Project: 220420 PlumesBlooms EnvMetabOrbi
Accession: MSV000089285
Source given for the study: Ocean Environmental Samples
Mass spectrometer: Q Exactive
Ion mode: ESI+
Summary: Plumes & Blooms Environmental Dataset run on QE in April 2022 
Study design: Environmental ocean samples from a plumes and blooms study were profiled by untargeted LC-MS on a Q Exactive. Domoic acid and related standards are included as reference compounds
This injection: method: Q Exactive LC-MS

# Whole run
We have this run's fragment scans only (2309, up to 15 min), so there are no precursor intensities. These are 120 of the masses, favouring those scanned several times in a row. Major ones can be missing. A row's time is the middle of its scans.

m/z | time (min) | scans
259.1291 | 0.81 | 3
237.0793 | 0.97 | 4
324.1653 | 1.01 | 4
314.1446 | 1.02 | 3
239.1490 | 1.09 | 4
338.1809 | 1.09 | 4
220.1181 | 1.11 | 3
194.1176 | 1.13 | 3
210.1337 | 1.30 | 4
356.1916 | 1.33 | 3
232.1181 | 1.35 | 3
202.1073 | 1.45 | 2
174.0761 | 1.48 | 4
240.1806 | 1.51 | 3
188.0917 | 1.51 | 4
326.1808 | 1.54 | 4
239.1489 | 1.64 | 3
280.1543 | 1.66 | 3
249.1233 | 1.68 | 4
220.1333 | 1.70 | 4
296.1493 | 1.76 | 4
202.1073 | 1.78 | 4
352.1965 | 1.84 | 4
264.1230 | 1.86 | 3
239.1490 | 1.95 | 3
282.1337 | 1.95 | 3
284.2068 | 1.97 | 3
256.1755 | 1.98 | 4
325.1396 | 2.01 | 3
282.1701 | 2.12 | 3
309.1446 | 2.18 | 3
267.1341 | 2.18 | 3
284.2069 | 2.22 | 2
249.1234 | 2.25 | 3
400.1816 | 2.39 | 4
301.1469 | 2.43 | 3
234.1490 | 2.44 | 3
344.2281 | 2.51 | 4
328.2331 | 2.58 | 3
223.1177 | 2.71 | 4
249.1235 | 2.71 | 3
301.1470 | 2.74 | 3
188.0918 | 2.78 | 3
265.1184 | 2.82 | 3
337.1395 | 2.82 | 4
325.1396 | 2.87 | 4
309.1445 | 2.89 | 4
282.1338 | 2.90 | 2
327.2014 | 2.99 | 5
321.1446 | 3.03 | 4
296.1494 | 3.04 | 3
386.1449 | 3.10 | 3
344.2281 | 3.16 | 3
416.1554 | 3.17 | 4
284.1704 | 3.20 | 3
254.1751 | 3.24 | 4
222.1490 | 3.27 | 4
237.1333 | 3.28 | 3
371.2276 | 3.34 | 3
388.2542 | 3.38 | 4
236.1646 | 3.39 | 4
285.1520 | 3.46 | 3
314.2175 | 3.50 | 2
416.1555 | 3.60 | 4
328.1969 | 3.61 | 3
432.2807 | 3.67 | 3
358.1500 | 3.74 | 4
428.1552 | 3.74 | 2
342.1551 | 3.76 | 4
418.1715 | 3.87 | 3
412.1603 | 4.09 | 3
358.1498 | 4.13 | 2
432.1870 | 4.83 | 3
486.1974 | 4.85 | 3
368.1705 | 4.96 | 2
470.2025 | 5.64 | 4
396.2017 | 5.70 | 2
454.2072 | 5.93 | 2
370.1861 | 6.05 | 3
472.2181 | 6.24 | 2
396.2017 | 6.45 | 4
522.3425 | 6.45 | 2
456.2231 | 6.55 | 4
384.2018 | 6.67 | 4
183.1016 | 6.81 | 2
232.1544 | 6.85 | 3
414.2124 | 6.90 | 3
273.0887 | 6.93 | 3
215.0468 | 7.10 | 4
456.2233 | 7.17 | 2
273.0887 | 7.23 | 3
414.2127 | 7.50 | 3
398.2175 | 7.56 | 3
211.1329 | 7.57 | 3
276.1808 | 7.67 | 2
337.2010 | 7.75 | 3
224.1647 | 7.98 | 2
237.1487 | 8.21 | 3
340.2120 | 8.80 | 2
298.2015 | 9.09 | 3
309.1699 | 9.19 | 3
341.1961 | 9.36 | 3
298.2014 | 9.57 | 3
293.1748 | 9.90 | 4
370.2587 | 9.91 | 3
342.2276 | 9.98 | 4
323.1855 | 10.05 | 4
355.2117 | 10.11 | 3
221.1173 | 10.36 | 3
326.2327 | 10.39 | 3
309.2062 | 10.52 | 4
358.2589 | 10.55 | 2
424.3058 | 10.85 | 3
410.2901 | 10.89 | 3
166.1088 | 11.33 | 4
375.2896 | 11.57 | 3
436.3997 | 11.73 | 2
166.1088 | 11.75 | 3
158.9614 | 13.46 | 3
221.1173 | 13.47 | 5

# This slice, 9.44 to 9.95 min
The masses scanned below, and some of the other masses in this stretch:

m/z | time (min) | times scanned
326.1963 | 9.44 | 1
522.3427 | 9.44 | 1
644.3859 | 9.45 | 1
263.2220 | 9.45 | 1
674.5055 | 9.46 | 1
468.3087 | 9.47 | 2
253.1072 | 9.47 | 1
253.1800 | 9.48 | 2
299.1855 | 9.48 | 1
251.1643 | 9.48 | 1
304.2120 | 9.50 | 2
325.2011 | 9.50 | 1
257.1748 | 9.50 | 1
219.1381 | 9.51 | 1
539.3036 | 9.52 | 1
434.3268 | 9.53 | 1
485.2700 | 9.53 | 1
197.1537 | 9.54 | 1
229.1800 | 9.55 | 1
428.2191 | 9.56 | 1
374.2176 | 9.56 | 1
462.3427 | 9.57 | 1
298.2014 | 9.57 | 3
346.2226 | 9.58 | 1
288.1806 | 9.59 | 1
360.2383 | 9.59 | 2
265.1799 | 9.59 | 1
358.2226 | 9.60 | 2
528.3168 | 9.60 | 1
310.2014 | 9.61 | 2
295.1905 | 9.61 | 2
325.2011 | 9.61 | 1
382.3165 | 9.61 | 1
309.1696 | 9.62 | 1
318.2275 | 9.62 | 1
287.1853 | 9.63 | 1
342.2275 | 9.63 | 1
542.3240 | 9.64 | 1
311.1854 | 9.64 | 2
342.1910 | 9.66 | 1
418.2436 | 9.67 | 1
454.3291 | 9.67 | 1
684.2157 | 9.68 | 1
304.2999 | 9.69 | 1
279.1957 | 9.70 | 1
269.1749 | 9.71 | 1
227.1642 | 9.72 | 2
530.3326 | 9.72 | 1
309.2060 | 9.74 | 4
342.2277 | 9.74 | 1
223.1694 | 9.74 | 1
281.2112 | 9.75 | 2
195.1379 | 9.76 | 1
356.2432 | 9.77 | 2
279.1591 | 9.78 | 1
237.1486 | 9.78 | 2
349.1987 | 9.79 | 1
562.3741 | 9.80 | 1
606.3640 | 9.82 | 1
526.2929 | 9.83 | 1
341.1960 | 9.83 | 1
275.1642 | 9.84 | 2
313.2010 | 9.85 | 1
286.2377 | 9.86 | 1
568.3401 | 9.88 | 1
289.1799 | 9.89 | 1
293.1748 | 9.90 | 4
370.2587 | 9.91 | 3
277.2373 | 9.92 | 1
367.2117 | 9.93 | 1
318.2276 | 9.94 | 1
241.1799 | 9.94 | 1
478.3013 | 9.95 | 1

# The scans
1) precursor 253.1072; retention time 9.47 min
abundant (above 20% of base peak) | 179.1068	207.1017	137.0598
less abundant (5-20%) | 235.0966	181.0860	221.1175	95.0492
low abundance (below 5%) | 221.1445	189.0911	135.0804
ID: Composition C13H17O5+; not identified further.
Peaks: 95.0492 C6H7O+ (loss of C7H10O4) | 137.0598 C8H9O2+ (loss of C5H8O3) | 179.1068 C11H15O2+ (loss of C2H2O3) | 181.0860 C10H13O3+ (loss of C3H4O2) | 207.1017 C12H15O3+ (loss of CH2O2) | 235.0966 C13H15O4+ (loss of H2O)

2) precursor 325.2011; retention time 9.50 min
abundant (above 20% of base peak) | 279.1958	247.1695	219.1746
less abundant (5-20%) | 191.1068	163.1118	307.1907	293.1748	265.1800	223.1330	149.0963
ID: Composition C18H29O5+; not identified further.
Peaks: 149.0963 C10H13O+ (loss of C8H16O4) | 163.1118 C11H15O+ (loss of C7H14O4) | 191.1068 C12H15O2+ (loss of C6H14O3) | 219.1746 C15H23O+ (loss of C3H6O4) | 223.1330 C13H19O3+ (loss of C5H10O2) | 247.1695 C16H23O2+ (loss of C2H6O3) | 265.1800 C16H25O3+ (loss of C2H4O2) | 279.1958 C17H27O3+ (loss of CH2O2) | 293.1748 C17H25O4+ (loss of CH4O) | 307.1907 C18H27O4+ (loss of H2O)

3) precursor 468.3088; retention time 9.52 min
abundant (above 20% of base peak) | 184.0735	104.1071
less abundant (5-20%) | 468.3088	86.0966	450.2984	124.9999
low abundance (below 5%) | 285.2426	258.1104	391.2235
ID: lysophosphatidylcholine; LPC 14:0; C22H46NO7P; [M+H]+. The spectrum gives chain length, not branching or attachment site.
Peaks: 86.0966 C5H12N+ | 104.1071 C5H14NO+ | 124.9999 C2H6O4P+ | 184.0735 C5H15NO4P+ | 450.2984 C22H45NO6P+ (loss of H2O) | 468.3088 C22H47NO7P+ (precursor)

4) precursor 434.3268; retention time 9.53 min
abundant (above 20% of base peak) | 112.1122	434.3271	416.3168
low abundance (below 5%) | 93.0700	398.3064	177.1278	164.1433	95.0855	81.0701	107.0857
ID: Composition C26H44NO4+; not identified further. Likely class: Steroids and steroid derivatives.
Peaks: 112.1122 C7H14N+ | 416.3168 C26H42NO3+ (loss of H2O) | 434.3271 C26H44NO4+ (precursor)

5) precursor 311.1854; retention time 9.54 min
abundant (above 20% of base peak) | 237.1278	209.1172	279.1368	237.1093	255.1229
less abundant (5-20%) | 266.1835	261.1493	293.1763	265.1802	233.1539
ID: C17H27O5+; most likely C17H26O5 as [M+H]+. No structure assigned.

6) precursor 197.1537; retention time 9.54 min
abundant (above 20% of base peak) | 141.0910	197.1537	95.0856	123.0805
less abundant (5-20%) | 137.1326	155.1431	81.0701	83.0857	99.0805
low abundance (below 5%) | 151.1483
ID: Composition C12H21O2+; not identified further.
Peaks: 81.0701 C6H9+ (loss of C6H12O2) | 83.0857 C6H11+ (loss of C6H10O2) | 95.0856 C7H11+ (loss of C5H10O2) | 99.0805 C6H11O+ (loss of C6H10O) | 123.0805 C8H11O+ (loss of C4H10O) | 137.1326 C10H17+ (loss of C2H4O2) | 141.0910 C8H13O2+ (loss of C4H8) | 155.1431 C10H19O+ (loss of C2H2O) | 197.1537 C12H21O2+ (precursor)

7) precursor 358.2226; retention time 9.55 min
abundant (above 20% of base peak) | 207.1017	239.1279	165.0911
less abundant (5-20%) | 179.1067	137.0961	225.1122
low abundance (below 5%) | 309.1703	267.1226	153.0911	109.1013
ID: C18H32NO6+; most likely C18H28O6 as [M+NH4]+. No structure assigned.
Peaks: 137.0961 C9H13O+ | 165.0911 C10H13O2+ (loss of C8H19NO4) | 179.1067 C11H15O2+ (loss of C7H17NO4) | 225.1122 C12H17O4+ (loss of C6H15NO2) | 239.1279 C13H19O4+ (loss of C5H13NO2)

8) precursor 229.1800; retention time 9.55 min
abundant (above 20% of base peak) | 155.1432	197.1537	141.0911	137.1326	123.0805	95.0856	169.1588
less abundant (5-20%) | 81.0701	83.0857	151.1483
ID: C13H25O3+; most likely C13H24O3 as [M+H]+. No structure assigned.
Peaks: 81.0701 C6H9+ (loss of C7H16O3) | 83.0857 C6H11+ (loss of C7H14O3) | 95.0856 C7H11+ (loss of C6H14O3) | 123.0805 C8H11O+ | 137.1326 C10H17+ (loss of C3H8O3) | 141.0911 C8H13O2+ (loss of C5H12O) | 151.1483 C11H19+ (loss of C2H6O3) | 155.1432 C10H19O+ (loss of C3H6O2) | 169.1588 C11H21O+ (loss of C2H4O2) | 197.1537 C12H21O2+ (loss of CH4O)

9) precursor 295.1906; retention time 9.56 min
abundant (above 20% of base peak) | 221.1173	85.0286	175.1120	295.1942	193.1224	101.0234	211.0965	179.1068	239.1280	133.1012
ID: C17H27O4+; most likely C17H26O4 as [M+H]+. No structure assigned.
Peaks: 85.0286 C4H5O2+ | 101.0234 C4H5O3+ (loss of C13H22O) | 133.1012 C10H13+ (loss of C7H14O4) | 175.1120 C12H15O+ (loss of C5H12O3) | 179.1068 C11H15O2+ (loss of C6H12O2) | 193.1224 C12H17O2+ (loss of C5H10O2) | 211.0965 C11H15O4+ (loss of C6H12) | 221.1173 C13H17O3+ (loss of C4H10O) | 239.1280 C13H19O4+ (loss of C4H8)

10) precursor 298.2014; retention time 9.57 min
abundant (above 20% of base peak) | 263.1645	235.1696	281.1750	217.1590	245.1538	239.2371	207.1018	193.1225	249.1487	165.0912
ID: C16H28NO4+; most likely C16H24O4 as [M+NH4]+. No structure assigned.
Peaks: 165.0912 C10H13O2+ (loss of C6H15NO2) | 193.1225 C12H17O2+ (loss of C4H11NO2) | 217.1590 C15H21O+ | 235.1696 C15H23O2+ (loss of CH5NO2) | 245.1538 C16H21O2+ (loss of 2 H2O + NH3) | 249.1487 C15H21O3+ | 263.1645 C16H23O3+ (loss of H2O + NH3) | 281.1750 C16H25O4+ (loss of NH3)

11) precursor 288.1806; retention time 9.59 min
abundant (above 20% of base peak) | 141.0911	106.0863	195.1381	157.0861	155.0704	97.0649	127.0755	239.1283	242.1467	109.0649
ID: Composition C14H26NO5+; not identified further.
Peaks: 97.0649 C6H9O+ (loss of C8H17NO4) | 109.0649 C7H9O+ (loss of C7H17NO4) | 127.0755 C7H11O2+ (loss of C7H15NO3) | 141.0911 C8H13O2+ (loss of C6H13NO3) | 155.0704 C8H11O3+ (loss of C6H15NO2) | 157.0861 C8H13O3+ (loss of C6H13NO2) | 195.1381 C12H19O2+ (loss of C2H7NO3) | 239.1283 C13H19O4+

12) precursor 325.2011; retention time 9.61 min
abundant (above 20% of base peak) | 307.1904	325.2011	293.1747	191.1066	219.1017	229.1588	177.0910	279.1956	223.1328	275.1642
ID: Composition C18H29O5+; not identified further.
Peaks: 177.0910 C11H13O2+ (loss of C7H16O3) | 191.1066 C12H15O2+ (loss of C6H14O3) | 223.1328 C13H19O3+ (loss of C5H10O2) | 229.1588 C16H21O+ | 275.1642 C17H23O3+ | 279.1956 C17H27O3+ (loss of CH2O2) | 293.1747 C17H25O4+ (loss of CH4O) | 307.1904 C18H27O4+ (loss of H2O) | 325.2011 C18H29O5+ (precursor)

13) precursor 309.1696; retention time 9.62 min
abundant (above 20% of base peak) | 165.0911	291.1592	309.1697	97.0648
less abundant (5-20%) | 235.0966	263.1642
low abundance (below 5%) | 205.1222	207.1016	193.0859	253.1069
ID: Composition C17H25O5+; not identified further.
Peaks: 97.0648 C6H9O+ | 165.0911 C10H13O2+ (loss of C7H12O3) | 205.1222 C13H17O2+ (loss of C4H8O3) | 207.1016 C12H15O3+ (loss of C5H10O2) | 235.0966 C13H15O4+ (loss of C4H10O) | 263.1642 C16H23O3+ (loss of CH2O2) | 291.1592 C17H23O4+ (loss of H2O) | 309.1697 C17H25O5+ (precursor)

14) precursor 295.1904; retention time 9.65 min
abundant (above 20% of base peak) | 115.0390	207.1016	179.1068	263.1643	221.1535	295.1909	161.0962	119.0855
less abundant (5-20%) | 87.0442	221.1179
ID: Composition C17H27O4+; not identified further.
Peaks: 87.0442 C4H7O2+ | 115.0390 C5H7O3+ (loss of C12H20O) | 119.0855 C9H11+ (loss of C8H16O4) | 161.0962 C11H13O+ (loss of C6H14O3) | 179.1068 C11H15O2+ (loss of C6H12O2) | 207.1016 C12H15O3+ (loss of C5H12O) | 221.1179 C13H17O3+ (loss of C4H10O) | 221.1535 C14H21O2+ (loss of C3H6O2) | 263.1643 C16H23O3+ (loss of CH4O) | 295.1909 C17H27O4+ (precursor)

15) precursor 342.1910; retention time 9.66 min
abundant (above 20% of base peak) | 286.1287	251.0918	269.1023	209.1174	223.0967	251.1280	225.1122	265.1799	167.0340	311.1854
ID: Composition C17H28NO6+; not identified further.
Peaks: 167.0340 C8H7O4+ (loss of C9H21NO2) | 209.1174 C12H17O3+ (loss of C5H11NO3) | 223.0967 C12H15O4+ (loss of C5H13NO2) | 225.1122 C12H17O4+ (loss of C5H11NO2) | 251.1280 C14H19O4+ (loss of C3H9NO2) | 265.1799 C16H25O3+ (loss of CH3NO3) | 269.1023 C13H17O6+ (loss of C4H11N) | 286.1287 C13H20NO6+ (loss of C4H8)

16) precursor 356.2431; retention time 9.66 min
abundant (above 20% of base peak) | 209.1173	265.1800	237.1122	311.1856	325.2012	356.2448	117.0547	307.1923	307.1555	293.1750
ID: Best ion formula, uncertain: C19H34NO5+.
Peaks: 117.0547 C5H9O3+ | 209.1173 C12H17O3+ (loss of C7H17NO2) | 265.1800 C16H25O3+ (loss of C3H9NO2) | 293.1750 C17H25O4+ | 311.1856 C17H27O5+ (loss of C2H7N) | 325.2012 C18H29O5+ (loss of CH5N) | 356.2448 C19H34NO5+ (precursor)

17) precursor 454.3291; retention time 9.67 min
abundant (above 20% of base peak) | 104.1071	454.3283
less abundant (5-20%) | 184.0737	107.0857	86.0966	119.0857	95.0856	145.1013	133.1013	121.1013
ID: C22H49NO6P+; most likely C22H48NO6P as [M+H]+. No structure assigned. Likely class: Glycerophospholipids.
Peaks: 86.0966 C5H12N+ | 95.0856 C7H11+ | 104.1071 C5H14NO+ | 107.0857 C8H11+ | 119.0857 C9H11+ | 121.1013 C9H13+ | 133.1013 C10H13+ | 145.1013 C11H13+ | 184.0737 C5H15NO4P+ | 454.3283 C22H49NO6P+ (precursor)

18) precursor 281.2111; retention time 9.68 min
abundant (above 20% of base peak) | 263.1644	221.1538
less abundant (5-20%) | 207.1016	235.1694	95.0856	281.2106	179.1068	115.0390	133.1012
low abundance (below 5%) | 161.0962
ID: Best ion formula, uncertain: C17H29O3+. A better scan would help confirm this. Much of the strong signal is not assigned to this ion.

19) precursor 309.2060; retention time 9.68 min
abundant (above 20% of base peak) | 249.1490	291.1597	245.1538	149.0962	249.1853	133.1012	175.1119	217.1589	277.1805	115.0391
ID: Composition C18H29O4+; not identified further.
Peaks: 115.0391 C5H7O3+ (loss of C13H22O) | 133.1012 C10H13+ (loss of C8H16O4) | 149.0962 C10H13O+ (loss of C8H16O3) | 175.1119 C12H15O+ (loss of C6H14O3) | 217.1589 C15H21O+ (loss of C3H8O3) | 245.1538 C16H21O2+ | 249.1490 C15H21O3+ (loss of C3H8O) | 249.1853 C16H25O2+ (loss of C2H4O2) | 277.1805 C17H25O3+ (loss of CH4O)

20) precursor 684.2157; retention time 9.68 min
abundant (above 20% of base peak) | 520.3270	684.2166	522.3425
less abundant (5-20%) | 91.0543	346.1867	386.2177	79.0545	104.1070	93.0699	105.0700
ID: By mass alone: 105.0700 C8H9+, 104.1070 C5H14NO+, 93.0699 C7H9+, 91.0543 C7H7+, 79.0545 C6H7+.

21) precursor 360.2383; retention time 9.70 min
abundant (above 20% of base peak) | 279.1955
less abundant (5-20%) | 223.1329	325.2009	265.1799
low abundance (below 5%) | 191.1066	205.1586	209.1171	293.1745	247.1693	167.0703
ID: C18H34NO6+; most likely C18H30O6 as [M+NH4]+. No structure assigned.
Peaks: 191.1066 C12H15O2+ | 265.1799 C16H25O3+ | 279.1955 C17H27O3+ | 325.2009 C18H29O5+ (loss of H2O + NH3)

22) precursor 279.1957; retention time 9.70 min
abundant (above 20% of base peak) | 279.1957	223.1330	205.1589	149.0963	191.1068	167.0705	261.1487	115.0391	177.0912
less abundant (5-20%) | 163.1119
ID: Composition C17H27O3+; not identified further.
Peaks: 115.0391 C5H7O3+ (loss of C12H20) | 149.0963 C10H13O+ (loss of C7H14O2) | 163.1119 C11H15O+ (loss of C6H12O2) | 167.0705 C9H11O3+ (loss of C8H16) | 177.0912 C11H13O2+ (loss of C6H14O) | 191.1068 C12H15O2+ (loss of C5H12O) | 205.1589 C14H21O+ (loss of C3H6O2) | 223.1330 C13H19O3+ (loss of C4H8) | 279.1957 C17H27O3+ (precursor)

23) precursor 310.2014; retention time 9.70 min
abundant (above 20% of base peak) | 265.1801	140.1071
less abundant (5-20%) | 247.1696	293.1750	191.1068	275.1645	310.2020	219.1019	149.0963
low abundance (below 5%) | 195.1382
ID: Composition C17H28NO4+; not identified further.
Peaks: 149.0963 C10H13O+ (loss of C7H15NO3) | 191.1068 C12H15O2+ (loss of C5H13NO2) | 195.1382 C12H19O2+ (loss of C5H9NO2) | 247.1696 C16H23O2+ (loss of CH5NO2) | 265.1801 C16H25O3+ (loss of CH3NO) | 275.1645 C17H23O3+ (loss of H2O + NH3) | 293.1750 C17H25O4+ (loss of NH3) | 310.2020 C17H28NO4+ (precursor)

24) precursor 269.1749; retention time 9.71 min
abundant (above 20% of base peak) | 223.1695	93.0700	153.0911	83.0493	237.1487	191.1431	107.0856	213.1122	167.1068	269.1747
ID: Composition C15H25O4+; not identified further.
Peaks: 83.0493 C5H7O+ (loss of C10H18O3) | 93.0700 C7H9+ (loss of C8H16O4) | 107.0856 C8H11+ (loss of C7H14O4) | 153.0911 C9H13O2+ (loss of C6H12O2) | 167.1068 C10H15O2+ (loss of C5H10O2) | 191.1431 C13H19O+ (loss of C2H6O3) | 213.1122 C11H17O4+ (loss of C4H8) | 223.1695 C14H23O2+ (loss of CH2O2) | 237.1487 C14H21O3+ (loss of CH4O) | 269.1747 C15H25O4+ (precursor)

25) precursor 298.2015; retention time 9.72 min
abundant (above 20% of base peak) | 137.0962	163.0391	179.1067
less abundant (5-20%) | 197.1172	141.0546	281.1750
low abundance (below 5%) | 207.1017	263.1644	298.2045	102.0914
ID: Composition C16H28NO4+; not identified further.
Peaks: 137.0962 C9H13O+ (loss of C7H15NO3) | 141.0546 C7H9O3+ (loss of C9H19NO) | 163.0391 C9H7O3+ | 179.1067 C11H15O2+ (loss of C5H13NO2) | 197.1172 C11H17O3+ (loss of C5H11NO) | 281.1750 C16H25O4+ (loss of NH3) | 298.2045 C16H28NO4+ (precursor)

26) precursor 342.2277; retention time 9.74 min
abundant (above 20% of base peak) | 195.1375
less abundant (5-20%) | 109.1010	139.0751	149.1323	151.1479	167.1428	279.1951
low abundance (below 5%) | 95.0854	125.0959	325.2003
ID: Composition C18H32NO5+; not identified further.
Peaks: 95.0854 C7H11+ | 109.1010 C8H13+ | 125.0959 C8H13O+ | 139.0751 C8H11O2+ | 149.1323 C11H17+ (loss of C7H15NO5) | 151.1479 C11H19+ (loss of C7H13NO5) | 167.1428 C11H19O+ (loss of C7H13NO4) | 195.1375 C12H19O2+ (loss of C6H13NO3) | 279.1951 C17H27O3+ (loss of CH5NO2)

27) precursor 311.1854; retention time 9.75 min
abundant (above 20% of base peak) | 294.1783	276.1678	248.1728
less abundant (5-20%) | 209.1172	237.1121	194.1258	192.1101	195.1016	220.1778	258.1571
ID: Best ion formula, uncertain: C17H27O5+. A better scan would help confirm this. Much of the strong signal is not assigned to this ion.

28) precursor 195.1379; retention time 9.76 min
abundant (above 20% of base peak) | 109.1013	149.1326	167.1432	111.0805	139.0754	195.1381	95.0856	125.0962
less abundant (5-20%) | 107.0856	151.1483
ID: Composition C12H19O2+; not identified further.
Peaks: 95.0856 C7H11+ (loss of C5H8O2) | 107.0856 C8H11+ (loss of C4H8O2) | 109.1013 C8H13+ (loss of C4H6O2) | 111.0805 C7H11O+ (loss of C5H8O) | 125.0962 C8H13O+ (loss of C4H6O) | 139.0754 C8H11O2+ (loss of C4H8) | 149.1326 C11H17+ (loss of CH2O2) | 151.1483 C11H19+ (loss of CO2) | 167.1432 C11H19O+ (loss of CO) | 195.1381 C12H19O2+ (precursor)

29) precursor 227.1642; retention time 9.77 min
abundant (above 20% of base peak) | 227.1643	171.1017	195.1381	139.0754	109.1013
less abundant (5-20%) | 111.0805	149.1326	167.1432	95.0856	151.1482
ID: Composition C13H23O3+; not identified further.
Peaks: 95.0856 C7H11+ (loss of C6H12O3) | 109.1013 C8H13+ (loss of C5H10O3) | 111.0805 C7H11O+ (loss of C6H12O2) | 139.0754 C8H11O2+ (loss of C5H12O) | 149.1326 C11H17+ (loss of C2H6O3) | 151.1482 C11H19+ (loss of C2H4O3) | 167.1432 C11H19O+ (loss of C2H4O2) | 171.1017 C9H15O3+ (loss of C4H8) | 195.1381 C12H19O2+ (loss of CH4O) | 227.1643 C13H23O3+ (precursor)

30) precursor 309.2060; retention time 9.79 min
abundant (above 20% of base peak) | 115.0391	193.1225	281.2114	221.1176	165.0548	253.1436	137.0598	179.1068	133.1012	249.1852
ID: Composition C18H29O4+; not identified further.
Peaks: 115.0391 C5H7O3+ (loss of C13H22O) | 133.1012 C10H13+ (loss of C8H16O4) | 137.0598 C8H9O2+ (loss of C10H20O2) | 165.0548 C9H9O3+ (loss of C9H20O) | 179.1068 C11H15O2+ (loss of C7H14O2) | 193.1225 C12H17O2+ (loss of C6H12O2) | 221.1176 C13H17O3+ (loss of C5H12O) | 249.1852 C16H25O2+ (loss of C2H4O2) | 253.1436 C14H21O4+ (loss of C4H8) | 281.2114 C17H29O3+ (loss of CO)

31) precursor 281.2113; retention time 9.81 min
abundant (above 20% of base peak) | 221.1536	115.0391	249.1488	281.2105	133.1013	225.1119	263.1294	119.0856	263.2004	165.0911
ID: Composition C17H29O3+; not identified further.
Peaks: 115.0391 C5H7O3+ (loss of C12H22) | 119.0856 C9H11+ (loss of C8H18O3) | 133.1013 C10H13+ (loss of C7H16O3) | 165.0911 C10H13O2+ (loss of C7H16O) | 221.1536 C14H21O2+ (loss of C3H8O) | 263.2004 C17H27O2+ (loss of H2O) | 281.2105 C17H29O3+ (precursor)

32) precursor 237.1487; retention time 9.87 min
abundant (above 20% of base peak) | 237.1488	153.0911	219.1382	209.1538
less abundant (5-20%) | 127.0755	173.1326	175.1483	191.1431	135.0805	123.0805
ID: C14H21O3+; most likely C14H20O3 as [M+H]+. No structure assigned.
Peaks: 123.0805 C8H11O+ (loss of C6H10O2) | 127.0755 C7H11O2+ (loss of C7H10O) | 135.0805 C9H11O+ (loss of C5H10O2) | 153.0911 C9H13O2+ (loss of C5H8O) | 173.1326 C13H17+ (loss of CH2O2 + H2O) | 175.1483 C13H19+ (loss of CH2O3) | 191.1431 C13H19O+ (loss of CH2O2) | 209.1538 C13H21O2+ (loss of CO) | 219.1382 C14H19O2+ (loss of H2O) | 237.1488 C14H21O3+ (precursor)

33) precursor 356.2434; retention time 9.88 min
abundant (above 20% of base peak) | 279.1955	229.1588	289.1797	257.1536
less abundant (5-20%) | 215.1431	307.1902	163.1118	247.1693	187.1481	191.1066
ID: C19H34NO5+; most likely C19H30O5 as [M+NH4]+. No structure assigned.
Peaks: 163.1118 C11H15O+ (loss of C8H19NO4) | 187.1481 C14H19+ | 191.1066 C12H15O2+ | 229.1588 C16H21O+ | 247.1693 C16H23O2+ | 257.1536 C17H21O2+ | 279.1955 C17H27O3+ (loss of C2H7NO2) | 289.1797 C18H25O3+ | 307.1902 C18H27O4+

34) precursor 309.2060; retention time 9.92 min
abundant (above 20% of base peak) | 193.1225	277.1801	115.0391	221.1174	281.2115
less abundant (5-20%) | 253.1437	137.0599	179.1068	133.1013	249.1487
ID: Composition C18H29O4+; not identified further.
Peaks: 115.0391 C5H7O3+ (loss of C13H22O) | 133.1013 C10H13+ (loss of C8H16O4) | 137.0599 C8H9O2+ (loss of C10H20O2) | 179.1068 C11H15O2+ (loss of C7H14O2) | 193.1225 C12H17O2+ (loss of C6H12O2) | 221.1174 C13H17O3+ (loss of C5H12O) | 249.1487 C15H21O3+ (loss of C3H8O) | 253.1437 C14H21O4+ (loss of C4H8) | 277.1801 C17H25O3+ (loss of CH4O) | 281.2115 C17H29O3+ (loss of CO)

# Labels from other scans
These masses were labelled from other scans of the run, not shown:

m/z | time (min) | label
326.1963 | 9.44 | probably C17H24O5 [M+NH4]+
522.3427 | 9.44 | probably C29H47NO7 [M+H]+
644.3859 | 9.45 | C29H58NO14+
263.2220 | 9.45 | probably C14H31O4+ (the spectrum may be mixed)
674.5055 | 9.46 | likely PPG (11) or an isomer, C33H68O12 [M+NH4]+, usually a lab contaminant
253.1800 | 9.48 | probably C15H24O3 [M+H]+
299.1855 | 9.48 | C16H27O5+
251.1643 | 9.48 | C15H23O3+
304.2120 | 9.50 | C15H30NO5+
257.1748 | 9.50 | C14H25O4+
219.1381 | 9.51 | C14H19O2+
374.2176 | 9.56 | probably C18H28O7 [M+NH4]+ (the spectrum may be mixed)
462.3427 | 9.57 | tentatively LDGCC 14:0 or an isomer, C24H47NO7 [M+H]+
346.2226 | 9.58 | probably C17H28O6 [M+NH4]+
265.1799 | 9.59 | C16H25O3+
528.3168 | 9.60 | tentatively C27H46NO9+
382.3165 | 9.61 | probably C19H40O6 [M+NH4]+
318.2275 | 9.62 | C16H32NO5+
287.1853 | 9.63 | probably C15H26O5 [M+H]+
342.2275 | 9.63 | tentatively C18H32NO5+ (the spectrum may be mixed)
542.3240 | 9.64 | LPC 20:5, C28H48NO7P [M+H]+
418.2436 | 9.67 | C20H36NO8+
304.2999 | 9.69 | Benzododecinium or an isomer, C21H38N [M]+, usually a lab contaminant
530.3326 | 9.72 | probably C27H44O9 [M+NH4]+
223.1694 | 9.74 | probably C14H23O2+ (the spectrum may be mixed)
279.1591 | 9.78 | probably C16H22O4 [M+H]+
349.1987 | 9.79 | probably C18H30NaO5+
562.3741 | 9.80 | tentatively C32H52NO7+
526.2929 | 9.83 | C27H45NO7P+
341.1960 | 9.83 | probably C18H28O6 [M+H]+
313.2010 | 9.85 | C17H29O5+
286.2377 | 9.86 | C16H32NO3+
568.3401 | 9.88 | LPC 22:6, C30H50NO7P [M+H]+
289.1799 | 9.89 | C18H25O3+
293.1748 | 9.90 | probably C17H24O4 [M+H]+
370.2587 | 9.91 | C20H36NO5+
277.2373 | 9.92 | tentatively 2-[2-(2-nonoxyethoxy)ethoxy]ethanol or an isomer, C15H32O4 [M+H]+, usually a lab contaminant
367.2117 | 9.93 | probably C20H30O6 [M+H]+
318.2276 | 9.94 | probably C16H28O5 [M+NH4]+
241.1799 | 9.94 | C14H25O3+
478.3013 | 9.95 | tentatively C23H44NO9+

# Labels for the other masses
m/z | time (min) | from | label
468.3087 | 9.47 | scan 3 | LPC 14:0, C22H46NO7P [M+H]+
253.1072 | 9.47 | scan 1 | C13H17O5+
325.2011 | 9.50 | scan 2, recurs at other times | C18H29O5+ (perhaps background, or a peak's tail)
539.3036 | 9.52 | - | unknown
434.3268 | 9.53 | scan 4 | C26H44NO4+
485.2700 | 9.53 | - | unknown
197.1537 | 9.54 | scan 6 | C12H21O2+
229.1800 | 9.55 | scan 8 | probably C13H24O3 [M+H]+
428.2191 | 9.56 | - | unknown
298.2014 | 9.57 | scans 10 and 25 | probably C16H24O4 [M+NH4]+
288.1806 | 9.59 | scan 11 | C14H26NO5+
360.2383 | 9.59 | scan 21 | probably C18H30O6 [M+NH4]+
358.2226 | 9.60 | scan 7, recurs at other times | probably C18H28O6 [M+NH4]+ (perhaps background, or a peak's tail)
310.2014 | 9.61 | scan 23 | C17H28NO4+
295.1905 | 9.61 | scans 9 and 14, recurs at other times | probably C17H26O4 [M+H]+ (perhaps background, or a peak's tail)
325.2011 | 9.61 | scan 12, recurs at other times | C18H29O5+ (perhaps background, or a peak's tail)
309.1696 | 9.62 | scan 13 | C17H25O5+
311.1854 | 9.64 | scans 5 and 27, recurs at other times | probably C17H26O5 [M+H]+ (perhaps background, or a peak's tail)
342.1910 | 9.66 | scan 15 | C17H28NO6+
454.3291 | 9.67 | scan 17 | probably C22H48NO6P [M+H]+
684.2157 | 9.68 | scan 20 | unknown
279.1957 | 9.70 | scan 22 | C17H27O3+
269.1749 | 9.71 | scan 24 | C15H25O4+
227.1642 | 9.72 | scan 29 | C13H23O3+
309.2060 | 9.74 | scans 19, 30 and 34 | C18H29O4+
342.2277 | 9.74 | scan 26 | C18H32NO5+
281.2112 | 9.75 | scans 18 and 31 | tentatively C17H29O3+ (the spectrum may be mixed)
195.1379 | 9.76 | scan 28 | C12H19O2+
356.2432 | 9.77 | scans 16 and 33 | probably C19H30O5 [M+NH4]+
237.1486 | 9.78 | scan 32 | probably C14H20O3 [M+H]+
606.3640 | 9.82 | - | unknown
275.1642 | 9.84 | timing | probably [M+H-H2O]+ of the molecule that gives 293.1748 (C17H24O4)

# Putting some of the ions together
- At 9.90 min, 2 masses probably come from one molecule, C17H24O4: 293.1748 [M+H]+ and 275.1642 [M+H-H2O]+.